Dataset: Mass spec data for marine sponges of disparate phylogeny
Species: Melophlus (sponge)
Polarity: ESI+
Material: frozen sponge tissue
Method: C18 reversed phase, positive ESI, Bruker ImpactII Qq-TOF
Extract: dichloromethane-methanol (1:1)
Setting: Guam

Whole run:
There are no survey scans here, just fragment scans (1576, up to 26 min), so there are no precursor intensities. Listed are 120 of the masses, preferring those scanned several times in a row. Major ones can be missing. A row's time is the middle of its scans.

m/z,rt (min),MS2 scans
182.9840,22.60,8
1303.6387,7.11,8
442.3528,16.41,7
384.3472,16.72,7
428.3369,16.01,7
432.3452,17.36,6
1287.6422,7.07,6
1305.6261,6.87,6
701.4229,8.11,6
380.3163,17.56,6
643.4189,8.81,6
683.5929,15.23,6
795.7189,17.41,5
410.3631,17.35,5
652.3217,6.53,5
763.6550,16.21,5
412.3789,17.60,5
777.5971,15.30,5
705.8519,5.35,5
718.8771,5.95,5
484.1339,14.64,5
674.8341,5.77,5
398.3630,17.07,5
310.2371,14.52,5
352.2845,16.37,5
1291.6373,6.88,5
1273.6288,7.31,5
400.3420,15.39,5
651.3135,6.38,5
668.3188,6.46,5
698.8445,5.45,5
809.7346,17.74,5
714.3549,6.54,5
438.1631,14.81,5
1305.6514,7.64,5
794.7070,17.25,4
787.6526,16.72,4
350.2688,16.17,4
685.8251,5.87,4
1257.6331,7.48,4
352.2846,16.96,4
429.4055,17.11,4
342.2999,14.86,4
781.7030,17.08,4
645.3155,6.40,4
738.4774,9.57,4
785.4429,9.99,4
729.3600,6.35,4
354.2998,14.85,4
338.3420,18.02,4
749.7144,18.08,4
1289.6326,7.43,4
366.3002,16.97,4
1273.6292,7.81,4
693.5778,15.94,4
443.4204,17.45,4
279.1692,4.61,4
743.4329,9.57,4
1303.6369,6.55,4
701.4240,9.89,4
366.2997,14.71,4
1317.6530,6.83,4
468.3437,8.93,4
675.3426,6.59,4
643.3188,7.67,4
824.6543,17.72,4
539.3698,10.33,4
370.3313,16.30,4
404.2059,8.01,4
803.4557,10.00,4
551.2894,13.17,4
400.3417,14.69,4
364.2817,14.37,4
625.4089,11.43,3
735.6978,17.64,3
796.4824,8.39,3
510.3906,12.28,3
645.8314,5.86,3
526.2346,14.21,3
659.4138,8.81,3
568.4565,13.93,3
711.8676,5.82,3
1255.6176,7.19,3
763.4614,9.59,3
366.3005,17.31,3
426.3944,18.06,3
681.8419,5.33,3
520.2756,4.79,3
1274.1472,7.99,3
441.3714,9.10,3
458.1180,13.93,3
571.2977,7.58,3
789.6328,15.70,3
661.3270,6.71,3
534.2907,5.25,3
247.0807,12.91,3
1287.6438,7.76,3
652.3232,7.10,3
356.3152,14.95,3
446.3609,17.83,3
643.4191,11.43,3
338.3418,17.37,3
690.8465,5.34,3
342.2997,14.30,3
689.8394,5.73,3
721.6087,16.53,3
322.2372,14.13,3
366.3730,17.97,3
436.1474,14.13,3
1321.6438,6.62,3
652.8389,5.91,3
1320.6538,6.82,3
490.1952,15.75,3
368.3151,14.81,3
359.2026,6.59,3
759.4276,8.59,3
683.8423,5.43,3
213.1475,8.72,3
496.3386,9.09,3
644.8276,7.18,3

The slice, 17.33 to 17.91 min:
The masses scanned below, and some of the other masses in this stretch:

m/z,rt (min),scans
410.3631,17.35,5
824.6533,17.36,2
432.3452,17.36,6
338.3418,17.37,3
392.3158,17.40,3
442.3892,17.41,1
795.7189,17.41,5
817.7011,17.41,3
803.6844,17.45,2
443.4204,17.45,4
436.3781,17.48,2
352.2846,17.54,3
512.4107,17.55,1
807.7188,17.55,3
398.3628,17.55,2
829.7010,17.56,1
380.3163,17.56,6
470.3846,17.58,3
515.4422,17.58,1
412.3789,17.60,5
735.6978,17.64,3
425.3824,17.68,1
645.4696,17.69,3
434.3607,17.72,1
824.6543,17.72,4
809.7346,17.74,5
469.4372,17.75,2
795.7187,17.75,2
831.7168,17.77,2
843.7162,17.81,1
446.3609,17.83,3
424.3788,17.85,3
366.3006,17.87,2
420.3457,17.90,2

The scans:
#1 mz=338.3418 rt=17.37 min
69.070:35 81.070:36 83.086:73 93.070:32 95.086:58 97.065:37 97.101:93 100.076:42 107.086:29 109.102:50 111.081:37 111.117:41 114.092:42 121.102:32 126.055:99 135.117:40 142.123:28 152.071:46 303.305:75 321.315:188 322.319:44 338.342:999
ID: C22H44NO+; most likely C22H43NO as [M+H]+. No structure assigned. Class: Fatty Acyls.
Annotated peaks:
  338.342 C22H44NO+ precursor
  321.315 C22H41O+ loss of NH3
  303.305 C22H39+ loss of H2O + NH3
  142.123 C8H16NO+
  135.117 C10H15+
  121.102 C9H13+
  114.092 C6H12NO+
  111.117 C8H15+
  111.081 C7H11O+
  109.102 C8H13+
  107.086 C8H11+
  100.076 C5H10NO+
  97.101 C7H13+
  97.065 C6H9O+
  95.086 C7H11+
  93.070 C7H9+
  83.086 C6H11+
  81.070 C6H9+
  69.070 C5H9+

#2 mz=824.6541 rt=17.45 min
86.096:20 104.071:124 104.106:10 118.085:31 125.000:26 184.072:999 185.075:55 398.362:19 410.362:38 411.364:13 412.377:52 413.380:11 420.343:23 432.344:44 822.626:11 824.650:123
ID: Lipid: PC O-40:4 (C48H90NO7P, [M+H]+).
Annotated peaks:
  824.650 C48H91NO7P+ precursor
  432.344 C27H46NO3+
  412.377 C25H50NO3+
  184.072 C5H15NO4P+
  104.071 C4H10NO2+

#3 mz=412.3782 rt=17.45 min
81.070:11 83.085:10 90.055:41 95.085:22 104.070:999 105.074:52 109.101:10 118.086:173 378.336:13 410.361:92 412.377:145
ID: C25H50NO3+; most likely C25H49NO3 as [M+H]+. No structure assigned. Class: Carboxylic acids and derivatives.
Annotated peaks:
  412.377 C25H50NO3+ precursor
  118.086 C5H12NO2+
  104.070 C4H10NO2+
  90.055 C3H8NO2+

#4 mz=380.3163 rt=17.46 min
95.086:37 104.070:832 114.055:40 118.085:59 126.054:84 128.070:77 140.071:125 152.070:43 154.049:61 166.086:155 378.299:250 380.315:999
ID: C23H42NO3+; most likely C23H41NO3 as [M+H]+. No structure assigned. Class: Pyrrolidines.
Annotated peaks:
  380.315 C23H42NO3+ precursor
  166.086 C9H12NO2+
  154.049 C7H8NO3+
  152.070 C8H10NO2+
  140.071 C7H10NO2+
  128.070 C6H10NO2+
  126.054 C6H8NO2+
  118.085 C5H12NO2+
  114.055 C5H8NO2+
  104.070 C4H10NO2+
  95.086 C7H11+
Candidates for C23H41NO3 [M+H]+, with the chance of each:
  CCCCC(C)CCCCCCCCCCC(O)=C1C(=O)C(C)N(C)C1=O (35%)
  CCC(C)CC(C)CCCCCCCCCCC(O)=C1C(=O)CN(C)C1=O (4%)
  CC(C)CCC(C)CCCCCCCCCCC(O)=C1C(=O)CN(C)C1=O (4%)
  something else (57%)

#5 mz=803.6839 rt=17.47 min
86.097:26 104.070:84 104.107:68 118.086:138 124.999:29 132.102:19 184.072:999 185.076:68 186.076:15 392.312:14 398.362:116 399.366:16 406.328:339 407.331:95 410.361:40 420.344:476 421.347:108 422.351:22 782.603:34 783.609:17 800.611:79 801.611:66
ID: By mass alone: 118.086 C5H12NO2+, 104.107 C5H14NO+, 104.070 C4H10NO2+.

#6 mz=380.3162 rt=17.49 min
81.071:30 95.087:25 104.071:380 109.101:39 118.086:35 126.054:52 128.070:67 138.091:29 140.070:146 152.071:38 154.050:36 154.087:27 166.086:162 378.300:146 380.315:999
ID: C23H42NO3+; most likely C23H41NO3 as [M+H]+. No structure assigned. Class: Pyrrolidines.
Annotated peaks:
  380.315 C23H42NO3+ precursor
  166.086 C9H12NO2+
  154.087 C8H12NO2+
  154.050 C7H8NO3+
  152.071 C8H10NO2+
  140.070 C7H10NO2+
  138.091 C8H12NO+
  128.070 C6H10NO2+
  126.054 C6H8NO2+
  118.086 C5H12NO2+
  109.101 C8H13+
  104.071 C4H10NO2+
Candidates for C23H41NO3 [M+H]+, with the chance of each:
  CCCCC(C)CCCCCCCCCCC(O)=C1C(=O)C(C)N(C)C1=O (35%)
  CCC(C)CC(C)CCCCCCCCCCC(O)=C1C(=O)CN(C)C1=O (4%)
  CC(C)CCC(C)CCCCCCCCCCC(O)=C1C(=O)CN(C)C1=O (4%)
  something else (57%)

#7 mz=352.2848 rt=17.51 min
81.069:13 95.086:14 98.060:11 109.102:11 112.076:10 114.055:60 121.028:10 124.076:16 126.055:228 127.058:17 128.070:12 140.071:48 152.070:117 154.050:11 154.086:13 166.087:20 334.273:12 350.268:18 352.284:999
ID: Level 3: related to the [M+H]+ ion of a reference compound, CCCCCCCCCCCCCC(=O)c1c(O)c(C)n(C)c1O, with +CH2 (+14.0157 Da). (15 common, 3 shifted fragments) Ion C21H38NO3+, neutral C21H37NO3. Reads as one more CH2 (methylated form or homolog). Treat the relationship as a lead only.
Annotated peaks:
  352.284 C21H38NO3+ precursor
  334.273 C21H36NO2+ loss of H2O
  166.087 C9H12NO2+
  154.086 C8H12NO2+
  154.050 C7H8NO3+
  152.070 C8H10NO2+
  140.071 C7H10NO2+
  128.070 C6H10NO2+
  126.055 C6H8NO2+
  124.076 C7H10NO+
  121.028 C7H5O2+
  114.055 C5H8NO2+
  112.076 C6H10NO+
  98.060 C5H8NO+
  95.086 C7H11+
  81.069 C6H9+

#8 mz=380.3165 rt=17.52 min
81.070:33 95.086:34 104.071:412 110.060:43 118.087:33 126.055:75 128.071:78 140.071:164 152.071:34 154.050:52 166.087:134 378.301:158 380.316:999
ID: C23H42NO3+; most likely C23H41NO3 as [M+H]+. No structure assigned. Class: Pyrrolidines.
Annotated peaks:
  380.316 C23H42NO3+ precursor
  166.087 C9H12NO2+
  154.050 C7H8NO3+
  152.071 C8H10NO2+
  140.071 C7H10NO2+
  128.071 C6H10NO2+
  126.055 C6H8NO2+
  118.087 C5H12NO2+
  110.060 C6H8NO+
  104.071 C4H10NO2+
  95.086 C7H11+
  81.070 C6H9+
Candidates for C23H41NO3 [M+H]+, with the chance of each:
  CCCCC(C)CCCCCCCCCCC(O)=C1C(=O)C(C)N(C)C1=O (35%)
  CCC(C)CC(C)CCCCCCCCCCC(O)=C1C(=O)CN(C)C1=O (4%)
  CC(C)CCC(C)CCCCCCCCCCC(O)=C1C(=O)CN(C)C1=O (4%)
  something else (57%)

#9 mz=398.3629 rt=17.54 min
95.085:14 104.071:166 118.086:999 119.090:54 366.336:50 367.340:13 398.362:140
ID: C24H48NO3+; most likely C24H47NO3 as [M+H]+. No structure assigned. Class: Carboxylic acids and derivatives.
Annotated peaks:
  398.362 C24H48NO3+ precursor
  366.336 C23H44NO2+ loss of CH4O
  118.086 C5H12NO2+
  104.071 C4H10NO2+

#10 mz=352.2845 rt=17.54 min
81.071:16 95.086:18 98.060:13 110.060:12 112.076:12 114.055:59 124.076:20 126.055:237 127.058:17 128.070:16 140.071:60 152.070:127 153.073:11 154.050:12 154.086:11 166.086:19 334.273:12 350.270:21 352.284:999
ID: Level 3: related to the [M+H]+ ion of a known compound, CCCCCCCCCCCCCC(=O)c1c(O)c(C)n(C)c1O, with +CH2 (+14.0157 Da). (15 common, 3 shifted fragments) Formula C21H37NO3, [M+H]+. Most simply one more CH2 (methylated form or homolog), position undetermined. Treat the relationship as a lead only.
Annotated peaks:
  352.284 C21H38NO3+ precursor
  334.273 C21H36NO2+ loss of H2O
  166.086 C9H12NO2+
  154.086 C8H12NO2+
  154.050 C7H8NO3+
  152.070 C8H10NO2+
  140.071 C7H10NO2+
  128.070 C6H10NO2+
  126.055 C6H8NO2+
  124.076 C7H10NO+
  114.055 C5H8NO2+
  112.076 C6H10NO+
  110.060 C6H8NO+
  98.060 C5H8NO+
  95.086 C7H11+
  81.071 C6H9+

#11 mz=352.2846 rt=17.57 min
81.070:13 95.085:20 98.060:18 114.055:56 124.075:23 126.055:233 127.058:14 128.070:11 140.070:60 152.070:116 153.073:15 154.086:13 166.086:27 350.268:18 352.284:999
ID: C21H38NO3+; most likely C21H37NO3 as [M+H]+. No structure assigned.
Annotated peaks:
  352.284 C21H38NO3+ precursor
  166.086 C9H12NO2+
  154.086 C8H12NO2+
  152.070 C8H10NO2+
  140.070 C7H10NO2+
  128.070 C6H10NO2+
  126.055 C6H8NO2+
  124.075 C7H10NO+
  114.055 C5H8NO2+
  98.060 C5H8NO+
  95.085 C7H11+
  81.070 C6H9+

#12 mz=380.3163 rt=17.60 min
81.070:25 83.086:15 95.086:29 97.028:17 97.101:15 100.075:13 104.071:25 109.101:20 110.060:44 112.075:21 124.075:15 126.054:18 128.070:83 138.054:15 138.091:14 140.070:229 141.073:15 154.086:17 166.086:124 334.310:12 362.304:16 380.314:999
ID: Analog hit: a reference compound | CCCCCCCCCCCCCCCC(=O)c1c(O)c(C)n(C)c1O | [M+H]+ | delta +14.0157 | +CH2. 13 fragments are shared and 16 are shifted. So [M+H]+ of C23H41NO3. Suggests one more CH2 (methylated form or homolog). The link is tentative.
Annotated peaks:
  380.314 C23H42NO3+ precursor
  362.304 C23H40NO2+ loss of H2O
  334.310 C22H40NO+ loss of CH2O2
  166.086 C9H12NO2+
  154.086 C8H12NO2+
  140.070 C7H10NO2+
  138.091 C8H12NO+
  138.054 C7H8NO2+
  128.070 C6H10NO2+
  126.054 C6H8NO2+
  124.075 C7H10NO+
  112.075 C6H10NO+
  110.060 C6H8NO+
  109.101 C8H13+
  100.075 C5H10NO+
  97.101 C7H13+
  97.028 C5H5O2+
  95.086 C7H11+
  83.086 C6H11+
  81.070 C6H9+

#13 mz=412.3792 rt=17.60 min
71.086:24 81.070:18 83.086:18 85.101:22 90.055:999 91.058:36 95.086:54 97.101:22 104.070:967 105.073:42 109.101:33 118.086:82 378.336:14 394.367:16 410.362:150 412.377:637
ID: C25H50NO3+; most likely C25H49NO3 as [M+H]+. No structure assigned. Class: Carboxylic acids and derivatives.
Annotated peaks:
  412.377 C25H50NO3+ precursor
  118.086 C5H12NO2+
  104.070 C4H10NO2+
  95.086 C7H11+
  90.055 C3H8NO2+

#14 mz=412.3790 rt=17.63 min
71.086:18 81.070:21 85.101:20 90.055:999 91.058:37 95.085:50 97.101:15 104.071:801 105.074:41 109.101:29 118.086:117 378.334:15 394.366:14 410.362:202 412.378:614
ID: C25H50NO3+; most likely C25H49NO3 as [M+H]+. No structure assigned. Class: Carboxylic acids and derivatives.
Annotated peaks:
  412.378 C25H50NO3+ precursor
  118.086 C5H12NO2+
  104.071 C4H10NO2+
  95.085 C7H11+
  90.055 C3H8NO2+

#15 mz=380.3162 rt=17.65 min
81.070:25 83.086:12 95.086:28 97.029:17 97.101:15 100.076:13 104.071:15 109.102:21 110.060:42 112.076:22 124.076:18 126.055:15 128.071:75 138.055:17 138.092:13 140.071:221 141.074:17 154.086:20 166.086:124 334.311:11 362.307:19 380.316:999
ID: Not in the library, but it fragments like a known compound (CCCCCCCCCCCCCCCC(=O)c1c(O)c(C)n(C)c1O) offset by +14.0157 = +CH2. (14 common, 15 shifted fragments) So [M+H]+ of C23H41NO3. Suggests one more CH2 (methylated form or homolog). The formula is firmer than the structure.
Annotated peaks:
  380.316 C23H42NO3+ precursor
  362.307 C23H40NO2+ loss of H2O
  334.311 C22H40NO+ loss of CH2O2
  166.086 C9H12NO2+
  154.086 C8H12NO2+
  140.071 C7H10NO2+
  138.092 C8H12NO+
  138.055 C7H8NO2+
  128.071 C6H10NO2+
  126.055 C6H8NO2+
  124.076 C7H10NO+
  112.076 C6H10NO+
  110.060 C6H8NO+
  109.102 C8H13+
  100.076 C5H10NO+
  97.101 C7H13+
  97.029 C5H5O2+
  95.086 C7H11+
  83.086 C6H11+
  81.070 C6H9+

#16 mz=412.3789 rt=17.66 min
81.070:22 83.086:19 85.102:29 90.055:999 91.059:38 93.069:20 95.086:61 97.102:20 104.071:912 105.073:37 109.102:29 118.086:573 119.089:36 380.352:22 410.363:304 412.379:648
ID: C25H50NO3+; most likely C25H49NO3 as [M+H]+. No structure assigned. Class: Carboxylic acids and derivatives.
Annotated peaks:
  412.379 C25H50NO3+ precursor
  118.086 C5H12NO2+
  104.071 C4H10NO2+
  95.086 C7H11+
  90.055 C3H8NO2+

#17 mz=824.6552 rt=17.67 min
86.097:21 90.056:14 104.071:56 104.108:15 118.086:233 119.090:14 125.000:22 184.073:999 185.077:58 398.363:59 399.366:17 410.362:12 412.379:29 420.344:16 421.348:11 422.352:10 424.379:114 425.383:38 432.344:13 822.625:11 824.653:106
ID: C48H91NO7P+; most likely C48H90NO7P as [M+H]+. No structure assigned. Class: Glycerophospholipids.
Annotated peaks:
  824.653 C48H91NO7P+ precursor
  424.379 C26H50NO3+
  398.363 C24H48NO3+
  184.073 C5H15NO4P+
  118.086 C5H12NO2+
  104.071 C4H10NO2+

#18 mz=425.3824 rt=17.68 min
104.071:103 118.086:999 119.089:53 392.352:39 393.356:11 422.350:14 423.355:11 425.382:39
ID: By mass alone: 118.086 C5H12NO2+, 104.071 C4H10NO2+. Candidate ion formulas, none certain: C24H49N4O2+, score 0.30.

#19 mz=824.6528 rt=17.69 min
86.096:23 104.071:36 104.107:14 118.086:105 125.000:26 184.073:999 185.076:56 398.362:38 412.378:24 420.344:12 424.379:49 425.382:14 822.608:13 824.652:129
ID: Lipid: PC O-40:4 (C48H90NO7P, [M+H]+). Only the total of carbons and double bonds is known.
Annotated peaks:
  824.652 C48H91NO7P+ precursor
  424.379 C26H50NO3+
  184.073 C5H15NO4P+
  118.086 C5H12NO2+

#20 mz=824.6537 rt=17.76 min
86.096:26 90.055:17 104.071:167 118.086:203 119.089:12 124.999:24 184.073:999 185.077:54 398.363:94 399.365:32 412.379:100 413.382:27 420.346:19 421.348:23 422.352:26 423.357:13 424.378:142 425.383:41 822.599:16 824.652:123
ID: Level 3: PC O-40:4 | C48H90NO7P | [M+H]+.
Annotated peaks:
  824.652 C48H91NO7P+ precursor
  424.378 C26H50NO3+
  412.379 C25H50NO3+
  398.363 C24H48NO3+
  184.073 C5H15NO4P+
  118.086 C5H12NO2+
  104.071 C4H10NO2+

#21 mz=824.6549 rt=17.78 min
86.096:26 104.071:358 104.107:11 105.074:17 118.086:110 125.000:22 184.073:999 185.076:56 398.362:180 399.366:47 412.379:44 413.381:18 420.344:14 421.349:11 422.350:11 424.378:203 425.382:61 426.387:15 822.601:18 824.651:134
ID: Level 3: PC O-40:4 | C48H90NO7P | [M+H]+.
Annotated peaks:
  824.651 C48H91NO7P+ precursor
  424.378 C26H50NO3+
  412.379 C25H50NO3+
  398.362 C24H48NO3+
  184.073 C5H15NO4P+
  118.086 C5H12NO2+
  104.071 C4H10NO2+

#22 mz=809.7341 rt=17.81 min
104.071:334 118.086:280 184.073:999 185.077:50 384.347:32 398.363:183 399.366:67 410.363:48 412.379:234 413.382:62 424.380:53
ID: By mass alone: 118.086 C5H12NO2+, 104.071 C4H10NO2+.

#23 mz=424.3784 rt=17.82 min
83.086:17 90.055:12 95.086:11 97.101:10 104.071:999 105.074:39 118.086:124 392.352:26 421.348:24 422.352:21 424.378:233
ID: Ion formula probably C26H50NO3+. Class: Carboxylic acids and derivatives.
Annotated peaks:
  424.378 C26H50NO3+ precursor
  118.086 C5H12NO2+
  104.071 C4H10NO2+

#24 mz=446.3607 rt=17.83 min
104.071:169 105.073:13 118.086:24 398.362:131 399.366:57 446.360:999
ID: By mass alone: 118.086 C5H12NO2+, 104.071 C4H10NO2+.

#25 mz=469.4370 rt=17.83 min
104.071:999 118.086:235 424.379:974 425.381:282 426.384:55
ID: Ion formula probably C28H57N2O3+.
Annotated peaks:
  424.379 C26H50NO3+ loss of C2H7N
  118.086 C5H12NO2+
  104.071 C4H10NO2+

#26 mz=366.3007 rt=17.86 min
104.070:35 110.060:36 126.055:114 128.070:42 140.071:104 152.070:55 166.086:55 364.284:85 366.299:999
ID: [M+H]+ of C22H39NO3; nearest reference CCCCCCCCCCCCCCCC(=O)c1c(O)c(C)n(C)c1O, or a close isomer. The spectrum does not place double bonds or branches.
Annotated peaks:
  366.299 C22H40NO3+ precursor
  166.086 C9H12NO2+
  152.070 C8H10NO2+
  140.071 C7H10NO2+
  128.070 C6H10NO2+
  126.055 C6H8NO2+
  110.060 C6H8NO+

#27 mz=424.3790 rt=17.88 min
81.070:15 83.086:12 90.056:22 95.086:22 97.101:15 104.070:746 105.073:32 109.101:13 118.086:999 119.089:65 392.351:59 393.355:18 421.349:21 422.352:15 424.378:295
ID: Ion formula probably C26H50NO3+. Class: Carboxylic acids and derivatives.
Annotated peaks:
  424.378 C26H50NO3+ precursor
  392.351 C25H46NO2+ loss of CH4O
  118.086 C5H12NO2+
  104.070 C4H10NO2+

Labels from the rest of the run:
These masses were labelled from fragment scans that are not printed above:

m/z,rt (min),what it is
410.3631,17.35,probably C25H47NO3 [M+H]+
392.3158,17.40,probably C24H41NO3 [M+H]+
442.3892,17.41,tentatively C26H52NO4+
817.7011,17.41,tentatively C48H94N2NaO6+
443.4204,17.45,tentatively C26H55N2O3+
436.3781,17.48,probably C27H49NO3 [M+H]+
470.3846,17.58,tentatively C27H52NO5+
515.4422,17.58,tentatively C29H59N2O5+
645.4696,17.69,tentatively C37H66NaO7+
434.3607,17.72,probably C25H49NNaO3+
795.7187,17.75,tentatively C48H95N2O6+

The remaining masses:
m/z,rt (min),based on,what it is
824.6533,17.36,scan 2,"PC O-40:4, C48H90NO7P [M+H]+"
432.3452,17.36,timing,probably [M+Na]+ of the molecule that gives 410.3631 (C25H47NO3)
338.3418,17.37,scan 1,probably C22H43NO [M+H]+
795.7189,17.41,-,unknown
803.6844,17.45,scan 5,unknown
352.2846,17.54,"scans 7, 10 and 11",probably C21H37NO3 [M+H]+
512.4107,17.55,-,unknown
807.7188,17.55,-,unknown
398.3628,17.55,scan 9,probably C24H47NO3 [M+H]+
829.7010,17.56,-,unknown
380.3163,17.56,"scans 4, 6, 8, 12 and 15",probably C23H41NO3 [M+H]+
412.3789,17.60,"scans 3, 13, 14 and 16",probably C25H49NO3 [M+H]+
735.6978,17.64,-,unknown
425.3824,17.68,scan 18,unknown
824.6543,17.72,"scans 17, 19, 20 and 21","PC O-40:4, C48H90NO7P [M+H]+"
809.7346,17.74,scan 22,unknown
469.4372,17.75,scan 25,tentatively C28H57N2O3+
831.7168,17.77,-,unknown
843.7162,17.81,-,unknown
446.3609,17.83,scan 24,unknown
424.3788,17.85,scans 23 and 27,tentatively C26H50NO3+
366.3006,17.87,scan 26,"tentatively CCCCCCCCCCCCCCCC(=O)c1c(O)c(C)n(C)c1O or an isomer, C22H39NO3 [M+H]+"
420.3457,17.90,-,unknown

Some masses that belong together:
- At 17.35 min, 2 masses probably come from one molecule, C25H47NO3: 410.3631 [M+H]+ and 432.3452 [M+Na]+.